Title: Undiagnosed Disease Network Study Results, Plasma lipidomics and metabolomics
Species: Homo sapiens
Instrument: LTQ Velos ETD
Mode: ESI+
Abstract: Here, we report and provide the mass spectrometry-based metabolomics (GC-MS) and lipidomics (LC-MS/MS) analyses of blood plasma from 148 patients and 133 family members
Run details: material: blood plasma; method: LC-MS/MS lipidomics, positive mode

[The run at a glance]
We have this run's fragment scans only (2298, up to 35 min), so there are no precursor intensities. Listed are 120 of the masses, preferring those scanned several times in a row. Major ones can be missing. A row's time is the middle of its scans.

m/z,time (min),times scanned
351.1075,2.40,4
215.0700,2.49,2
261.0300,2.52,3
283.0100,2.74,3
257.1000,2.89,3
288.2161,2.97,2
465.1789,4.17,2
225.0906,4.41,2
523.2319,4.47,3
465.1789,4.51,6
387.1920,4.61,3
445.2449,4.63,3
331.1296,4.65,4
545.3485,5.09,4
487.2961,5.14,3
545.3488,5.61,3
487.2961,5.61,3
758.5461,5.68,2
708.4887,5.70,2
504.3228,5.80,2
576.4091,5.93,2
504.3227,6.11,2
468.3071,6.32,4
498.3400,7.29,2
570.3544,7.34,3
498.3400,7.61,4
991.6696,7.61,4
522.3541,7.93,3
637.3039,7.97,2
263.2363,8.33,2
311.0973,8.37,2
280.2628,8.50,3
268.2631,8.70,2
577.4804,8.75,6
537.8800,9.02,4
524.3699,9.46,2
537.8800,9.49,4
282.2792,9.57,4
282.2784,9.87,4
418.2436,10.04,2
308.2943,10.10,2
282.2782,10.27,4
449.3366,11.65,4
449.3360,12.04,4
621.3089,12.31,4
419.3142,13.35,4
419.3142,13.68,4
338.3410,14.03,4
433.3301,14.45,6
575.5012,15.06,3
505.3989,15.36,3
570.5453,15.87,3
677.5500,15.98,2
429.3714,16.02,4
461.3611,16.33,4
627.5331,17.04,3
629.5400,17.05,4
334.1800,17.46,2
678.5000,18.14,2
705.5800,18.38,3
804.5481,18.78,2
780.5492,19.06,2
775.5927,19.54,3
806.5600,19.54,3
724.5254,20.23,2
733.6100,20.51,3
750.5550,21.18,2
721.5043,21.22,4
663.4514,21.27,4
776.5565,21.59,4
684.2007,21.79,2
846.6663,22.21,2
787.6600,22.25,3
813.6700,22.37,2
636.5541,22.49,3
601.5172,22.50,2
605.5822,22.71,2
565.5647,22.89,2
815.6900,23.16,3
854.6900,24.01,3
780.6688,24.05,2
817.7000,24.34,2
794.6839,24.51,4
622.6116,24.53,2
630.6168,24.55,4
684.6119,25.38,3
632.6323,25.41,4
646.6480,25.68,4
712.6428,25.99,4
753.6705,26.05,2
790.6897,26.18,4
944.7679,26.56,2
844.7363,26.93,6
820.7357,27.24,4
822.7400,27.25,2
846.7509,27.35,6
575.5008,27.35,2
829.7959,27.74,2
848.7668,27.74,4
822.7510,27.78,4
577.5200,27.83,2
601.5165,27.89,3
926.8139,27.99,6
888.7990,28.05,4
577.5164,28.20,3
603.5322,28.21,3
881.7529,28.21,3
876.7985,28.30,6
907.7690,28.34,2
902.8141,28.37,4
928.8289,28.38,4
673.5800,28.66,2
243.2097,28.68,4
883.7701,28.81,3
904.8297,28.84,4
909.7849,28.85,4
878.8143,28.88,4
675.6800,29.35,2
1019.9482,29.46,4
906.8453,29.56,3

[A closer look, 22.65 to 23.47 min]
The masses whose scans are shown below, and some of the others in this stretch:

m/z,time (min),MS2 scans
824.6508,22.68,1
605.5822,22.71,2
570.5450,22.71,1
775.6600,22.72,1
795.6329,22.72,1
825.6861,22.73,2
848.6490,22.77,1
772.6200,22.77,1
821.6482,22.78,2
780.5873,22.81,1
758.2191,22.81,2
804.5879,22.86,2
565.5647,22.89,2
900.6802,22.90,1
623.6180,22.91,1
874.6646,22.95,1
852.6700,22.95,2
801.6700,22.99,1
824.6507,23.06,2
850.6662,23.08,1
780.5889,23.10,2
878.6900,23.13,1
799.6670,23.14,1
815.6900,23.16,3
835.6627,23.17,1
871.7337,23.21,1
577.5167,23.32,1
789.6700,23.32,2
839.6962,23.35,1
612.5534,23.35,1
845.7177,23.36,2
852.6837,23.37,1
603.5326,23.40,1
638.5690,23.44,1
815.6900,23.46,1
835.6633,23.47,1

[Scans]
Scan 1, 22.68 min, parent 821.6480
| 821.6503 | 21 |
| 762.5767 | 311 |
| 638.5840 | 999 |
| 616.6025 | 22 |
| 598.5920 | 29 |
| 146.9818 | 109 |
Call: Ion C46H91N2NaO6P+, likely [M+Na]+ of C46H91N2O6P; structure open. (p = 0.98). Class: Sphingolipids.
Fragment ions: m/z 146.9818 C2H5NaO4P+ | m/z 762.5767 C43H82NNaO6P+ (C3H9N lost) | m/z 821.6503 C46H91N2NaO6P+ precursor

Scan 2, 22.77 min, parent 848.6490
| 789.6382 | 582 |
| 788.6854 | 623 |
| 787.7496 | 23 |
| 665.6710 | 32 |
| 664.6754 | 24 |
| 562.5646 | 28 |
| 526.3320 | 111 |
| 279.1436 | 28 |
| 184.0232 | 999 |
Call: Best ion formula, uncertain: C50H91NO7P+. A better scan would help confirm this.

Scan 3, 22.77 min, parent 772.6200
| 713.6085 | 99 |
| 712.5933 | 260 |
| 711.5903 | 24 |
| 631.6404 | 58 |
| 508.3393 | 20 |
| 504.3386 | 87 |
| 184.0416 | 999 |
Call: Best ion formula, uncertain: C44H87NO7P+. Some main peaks are unassigned, so the spectrum may be mixed.

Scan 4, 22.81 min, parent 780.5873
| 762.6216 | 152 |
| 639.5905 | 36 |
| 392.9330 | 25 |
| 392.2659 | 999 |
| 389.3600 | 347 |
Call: Best ion formula, uncertain: C45H83NO7P+. A better scan would help confirm this.

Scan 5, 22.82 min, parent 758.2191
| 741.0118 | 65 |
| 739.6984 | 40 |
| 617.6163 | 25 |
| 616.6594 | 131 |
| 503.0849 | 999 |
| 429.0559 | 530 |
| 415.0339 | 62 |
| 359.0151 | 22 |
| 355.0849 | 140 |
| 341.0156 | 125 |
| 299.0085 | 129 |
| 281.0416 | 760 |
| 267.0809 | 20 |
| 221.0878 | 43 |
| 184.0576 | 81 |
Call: Likely siloxane background ion. A better scan would help confirm this. (p = 0.93)

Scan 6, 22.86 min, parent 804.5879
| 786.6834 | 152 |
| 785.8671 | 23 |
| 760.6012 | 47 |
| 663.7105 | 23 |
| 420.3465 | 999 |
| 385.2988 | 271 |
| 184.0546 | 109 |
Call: The ion is C47H83NO7P+. (p = 0.98). Class: Glycerophospholipids. A better scan would help confirm this.
Fragment ions: m/z 420.3465 C26H46NO3+ | m/z 760.6012 C46H83NO5P+ (CO2 lost)

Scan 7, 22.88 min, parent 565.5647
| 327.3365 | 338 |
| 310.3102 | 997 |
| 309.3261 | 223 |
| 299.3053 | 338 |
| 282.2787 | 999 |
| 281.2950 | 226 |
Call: Likely N-[2-(hexadecanoylamino)ethyl]octadecanamide, CCCCCCCCCCCCCCCCCC(=O)NCCNC(=O)CCCCCCCCCCCCCCC or a close isomer (C36H72N2O2, [M+H]+). (p = 0.73). Class: Fatty Acyls.
Fragment ions: m/z 281.2950 C18H37N2+ | m/z 282.2787 C18H36NO+ | m/z 299.3053 C18H39N2O+ | m/z 309.3261 C20H41N2+ | m/z 310.3102 C20H40NO+ | m/z 327.3365 C20H43N2O+

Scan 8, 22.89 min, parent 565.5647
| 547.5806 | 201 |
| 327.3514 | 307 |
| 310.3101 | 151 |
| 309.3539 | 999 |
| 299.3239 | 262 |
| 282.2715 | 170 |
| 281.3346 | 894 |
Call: The ion is C36H73N2O2+. A better scan would help confirm this.

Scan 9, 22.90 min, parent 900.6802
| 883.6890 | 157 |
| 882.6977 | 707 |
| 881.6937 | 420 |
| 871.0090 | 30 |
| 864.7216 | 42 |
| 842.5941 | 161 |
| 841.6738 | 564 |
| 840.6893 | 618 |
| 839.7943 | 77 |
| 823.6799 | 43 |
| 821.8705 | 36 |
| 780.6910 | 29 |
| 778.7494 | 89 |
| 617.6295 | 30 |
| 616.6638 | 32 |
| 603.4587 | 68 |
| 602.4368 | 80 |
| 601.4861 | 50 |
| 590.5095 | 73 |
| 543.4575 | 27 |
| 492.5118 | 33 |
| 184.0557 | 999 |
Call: Best ion formula, uncertain: C54H95NO7P+. A better scan would help confirm this.

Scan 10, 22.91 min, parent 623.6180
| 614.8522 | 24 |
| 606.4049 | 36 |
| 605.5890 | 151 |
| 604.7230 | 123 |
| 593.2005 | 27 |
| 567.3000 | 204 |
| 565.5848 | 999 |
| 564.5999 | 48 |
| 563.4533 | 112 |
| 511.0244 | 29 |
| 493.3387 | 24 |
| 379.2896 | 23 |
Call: Likely inorganic or metal-containing ion. A better scan would help confirm this. (p = 0.78)

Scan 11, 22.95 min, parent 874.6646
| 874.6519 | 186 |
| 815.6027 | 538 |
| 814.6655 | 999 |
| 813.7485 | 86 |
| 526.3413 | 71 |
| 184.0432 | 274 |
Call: Best ion formula, uncertain: C52H93NO7P+. A better scan would help confirm this.

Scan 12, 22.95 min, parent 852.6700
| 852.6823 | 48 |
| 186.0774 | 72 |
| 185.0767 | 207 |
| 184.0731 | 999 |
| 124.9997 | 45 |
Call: A weak lead: PC O-42:5, C50H92NO7P, [M+H]+. What was isolated is the M+2 isotope of that ion. (p = 0.70)

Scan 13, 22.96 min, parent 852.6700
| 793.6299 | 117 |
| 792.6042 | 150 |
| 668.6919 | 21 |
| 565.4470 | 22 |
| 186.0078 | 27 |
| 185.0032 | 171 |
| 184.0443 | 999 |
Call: Best ion formula, uncertain: C50H93NO7P+. What was isolated is the M+2 isotope of that ion.

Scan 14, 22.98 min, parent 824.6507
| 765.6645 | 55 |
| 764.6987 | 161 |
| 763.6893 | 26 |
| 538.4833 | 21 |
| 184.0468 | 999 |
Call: Best ion formula, uncertain: C48H91NO7P+. A better scan would help confirm this.

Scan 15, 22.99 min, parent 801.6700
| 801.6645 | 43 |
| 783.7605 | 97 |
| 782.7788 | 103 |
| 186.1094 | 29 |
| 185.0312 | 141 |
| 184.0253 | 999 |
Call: Best ion formula, uncertain: C46H92N2O6P+. What was isolated is the M+2 isotope of that ion.

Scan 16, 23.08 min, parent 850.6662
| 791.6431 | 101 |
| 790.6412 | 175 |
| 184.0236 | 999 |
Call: The ion is C50H93NO7P+. A better scan would help confirm this.

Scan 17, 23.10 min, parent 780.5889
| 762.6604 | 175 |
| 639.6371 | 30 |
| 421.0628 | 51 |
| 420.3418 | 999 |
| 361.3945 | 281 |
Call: Best ion formula, uncertain: C45H83NO7P+. A better scan would help confirm this.

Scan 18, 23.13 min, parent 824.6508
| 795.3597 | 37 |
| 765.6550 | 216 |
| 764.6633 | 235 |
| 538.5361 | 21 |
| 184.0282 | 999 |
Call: Best ion formula, uncertain: C48H91NO7P+. A better scan would help confirm this. (p = 0.73).
Fragment ions: m/z 184.0282 C8H9O3P+•

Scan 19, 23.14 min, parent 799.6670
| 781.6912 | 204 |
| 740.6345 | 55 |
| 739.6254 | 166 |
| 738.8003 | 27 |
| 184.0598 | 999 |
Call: The ion is C46H92N2O6P+. A better scan would help confirm this.

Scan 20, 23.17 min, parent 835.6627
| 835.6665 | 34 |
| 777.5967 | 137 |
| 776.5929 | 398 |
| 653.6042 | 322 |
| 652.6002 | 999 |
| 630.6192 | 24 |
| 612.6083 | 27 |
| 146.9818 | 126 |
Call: Ion C47H93N2NaO6P+, likely [M+Na]+ of C47H93N2O6P; structure open. (p = 0.95). Class: Sphingolipids.
Fragment ions: m/z 146.9818 C2H5NaO4P+ | m/z 776.5929 C44H84NNaO6P+ (C3H9N lost) | m/z 835.6665 C47H93N2NaO6P+ precursor

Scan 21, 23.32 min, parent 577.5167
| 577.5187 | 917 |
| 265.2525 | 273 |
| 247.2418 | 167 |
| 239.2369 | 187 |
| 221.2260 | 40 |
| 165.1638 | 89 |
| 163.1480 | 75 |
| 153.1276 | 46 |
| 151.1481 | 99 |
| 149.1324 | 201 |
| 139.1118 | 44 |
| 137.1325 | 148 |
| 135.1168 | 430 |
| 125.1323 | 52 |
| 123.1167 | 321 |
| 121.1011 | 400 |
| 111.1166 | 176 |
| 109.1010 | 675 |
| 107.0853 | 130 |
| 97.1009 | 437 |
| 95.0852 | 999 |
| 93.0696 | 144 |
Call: The ion is C37H69O4+. (p = 1.00). Class: Glycerolipids.
Fragment ions: m/z 93.0696 C7H9+ | m/z 95.0852 C7H11+ | m/z 97.1009 C7H13+ | m/z 107.0853 C8H11+ | m/z 109.1010 C8H13+ | m/z 111.1166 C8H15+ | m/z 121.1011 C9H13+ | m/z 123.1167 C9H15+ | m/z 125.1323 C9H17+ | m/z 135.1168 C10H15+ | m/z 137.1325 C10H17+ | m/z 139.1118 C9H15O+ | m/z 149.1324 C11H17+ | m/z 151.1481 C11H19+ | m/z 153.1276 C10H17O+ | m/z 163.1480 C12H19+ | m/z 165.1638 C12H21+ | m/z 221.2260 C16H29+ | m/z 239.2369 C16H31O+ | m/z 247.2418 C18H31+ | m/z 265.2525 C18H33O+ | m/z 577.5187 C37H69O4+ precursor

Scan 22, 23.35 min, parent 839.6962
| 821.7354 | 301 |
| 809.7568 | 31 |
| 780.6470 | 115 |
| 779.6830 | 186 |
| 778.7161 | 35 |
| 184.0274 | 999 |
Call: Probably SM 44:3;O2, C49H95N2O6P, as [M+H]+. A better scan would help confirm this. (p = 0.74).
Fragment ions: m/z 184.0274 C8H9O3P+• | m/z 780.6470 C46H89N2O5P+•

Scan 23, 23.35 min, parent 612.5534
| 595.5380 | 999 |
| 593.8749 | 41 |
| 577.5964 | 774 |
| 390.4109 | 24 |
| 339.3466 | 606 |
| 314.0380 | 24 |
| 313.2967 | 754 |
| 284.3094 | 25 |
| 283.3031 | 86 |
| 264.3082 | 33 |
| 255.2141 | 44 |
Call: Best ion formula, uncertain: C37H74NO5+.

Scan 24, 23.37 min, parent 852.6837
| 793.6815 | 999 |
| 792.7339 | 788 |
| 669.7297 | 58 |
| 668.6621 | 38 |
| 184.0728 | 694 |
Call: [M+H]+ of PC O-42:4, C50H94NO7P (rule-based lipid annotation).
Fragment ions: m/z 184.0728 C5H15NO4P+ | m/z 793.6815 C49H94O5P+ (CHNO2 lost)

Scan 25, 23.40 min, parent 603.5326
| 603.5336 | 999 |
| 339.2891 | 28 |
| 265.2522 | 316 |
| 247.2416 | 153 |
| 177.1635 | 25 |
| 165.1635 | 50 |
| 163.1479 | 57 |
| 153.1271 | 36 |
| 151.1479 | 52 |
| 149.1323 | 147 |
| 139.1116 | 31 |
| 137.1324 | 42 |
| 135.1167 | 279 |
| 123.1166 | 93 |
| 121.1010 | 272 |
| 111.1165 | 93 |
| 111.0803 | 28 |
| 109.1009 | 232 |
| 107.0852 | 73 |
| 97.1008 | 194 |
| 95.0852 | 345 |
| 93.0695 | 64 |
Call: Ion C39H71O4+, likely [M+H-H2O]+ of C39H72O5; structure open. (p = 0.96). Class: Glycerolipids.
Fragment ions: m/z 93.0695 C7H9+ | m/z 95.0852 C7H11+ | m/z 97.1008 C7H13+ | m/z 107.0852 C8H11+ | m/z 109.1009 C8H13+ | m/z 111.0803 C7H11O+ | m/z 111.1165 C8H15+ | m/z 121.1010 C9H13+ | m/z 123.1166 C9H15+ | m/z 135.1167 C10H15+ | m/z 137.1324 C10H17+ | m/z 139.1116 C9H15O+ | m/z 149.1323 C11H17+ | m/z 151.1479 C11H19+ | m/z 153.1271 C10H17O+ | m/z 163.1479 C12H19+ | m/z 165.1635 C12H21+ | m/z 177.1635 C13H21+ | m/z 247.2416 C18H31+ | m/z 265.2522 C18H33O+ | m/z 339.2891 C21H39O3+ | m/z 603.5336 C39H71O4+ precursor

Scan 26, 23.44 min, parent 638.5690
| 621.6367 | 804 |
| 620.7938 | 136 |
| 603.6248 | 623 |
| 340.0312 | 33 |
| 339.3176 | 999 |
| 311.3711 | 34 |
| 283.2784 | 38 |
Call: Best ion formula, uncertain: C39H76NO5+. A better scan would help confirm this. Some main peaks are unassigned, so the spectrum may be mixed.

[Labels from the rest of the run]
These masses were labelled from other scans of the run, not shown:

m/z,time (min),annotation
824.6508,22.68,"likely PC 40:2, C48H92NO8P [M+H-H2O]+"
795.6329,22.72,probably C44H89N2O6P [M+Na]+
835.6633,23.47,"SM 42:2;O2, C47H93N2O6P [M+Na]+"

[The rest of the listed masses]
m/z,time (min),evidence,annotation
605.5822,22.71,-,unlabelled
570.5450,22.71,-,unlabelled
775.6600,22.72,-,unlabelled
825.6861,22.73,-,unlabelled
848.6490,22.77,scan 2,tentatively C50H91NO7P+
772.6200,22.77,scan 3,tentatively C44H87NO7P+ (the spectrum may be mixed)
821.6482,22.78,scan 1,probably C46H91N2O6P [M+Na]+
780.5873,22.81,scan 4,tentatively C45H83NO7P+
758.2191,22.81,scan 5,probably a siloxane background ion
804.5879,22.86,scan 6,probably C47H83NO7P+
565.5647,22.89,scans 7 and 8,"likely N-[2-(hexadecanoylamino)ethyl]octadecanamide or an isomer, C36H72N2O2 [M+H]+, usually a lab contaminant"
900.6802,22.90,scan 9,tentatively C54H95NO7P+
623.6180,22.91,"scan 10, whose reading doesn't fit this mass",unlabelled
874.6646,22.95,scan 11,tentatively C52H93NO7P+
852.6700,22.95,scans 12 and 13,perhaps an isotope peak of C50H93NO7P+
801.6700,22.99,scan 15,perhaps an isotope peak of C46H92N2O6P+
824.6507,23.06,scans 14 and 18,tentatively C48H91NO7P+
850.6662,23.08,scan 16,probably C50H93NO7P+
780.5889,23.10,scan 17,tentatively C45H83NO7P+
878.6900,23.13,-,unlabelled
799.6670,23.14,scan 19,probably C46H92N2O6P+
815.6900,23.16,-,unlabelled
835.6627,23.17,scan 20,probably C47H93N2O6P [M+Na]+
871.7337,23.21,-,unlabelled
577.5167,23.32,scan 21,C37H69O4+
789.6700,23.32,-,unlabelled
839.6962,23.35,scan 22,"likely SM 44:3;O2, C49H95N2O6P [M+H]+"
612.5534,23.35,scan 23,tentatively C37H74NO5+
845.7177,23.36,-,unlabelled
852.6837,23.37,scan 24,"PC O-42:4, C50H94NO7P [M+H]+"
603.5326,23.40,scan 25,probably C39H72O5 [M+H-H2O]+
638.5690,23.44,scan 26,tentatively C39H76NO5+ (the spectrum may be mixed)
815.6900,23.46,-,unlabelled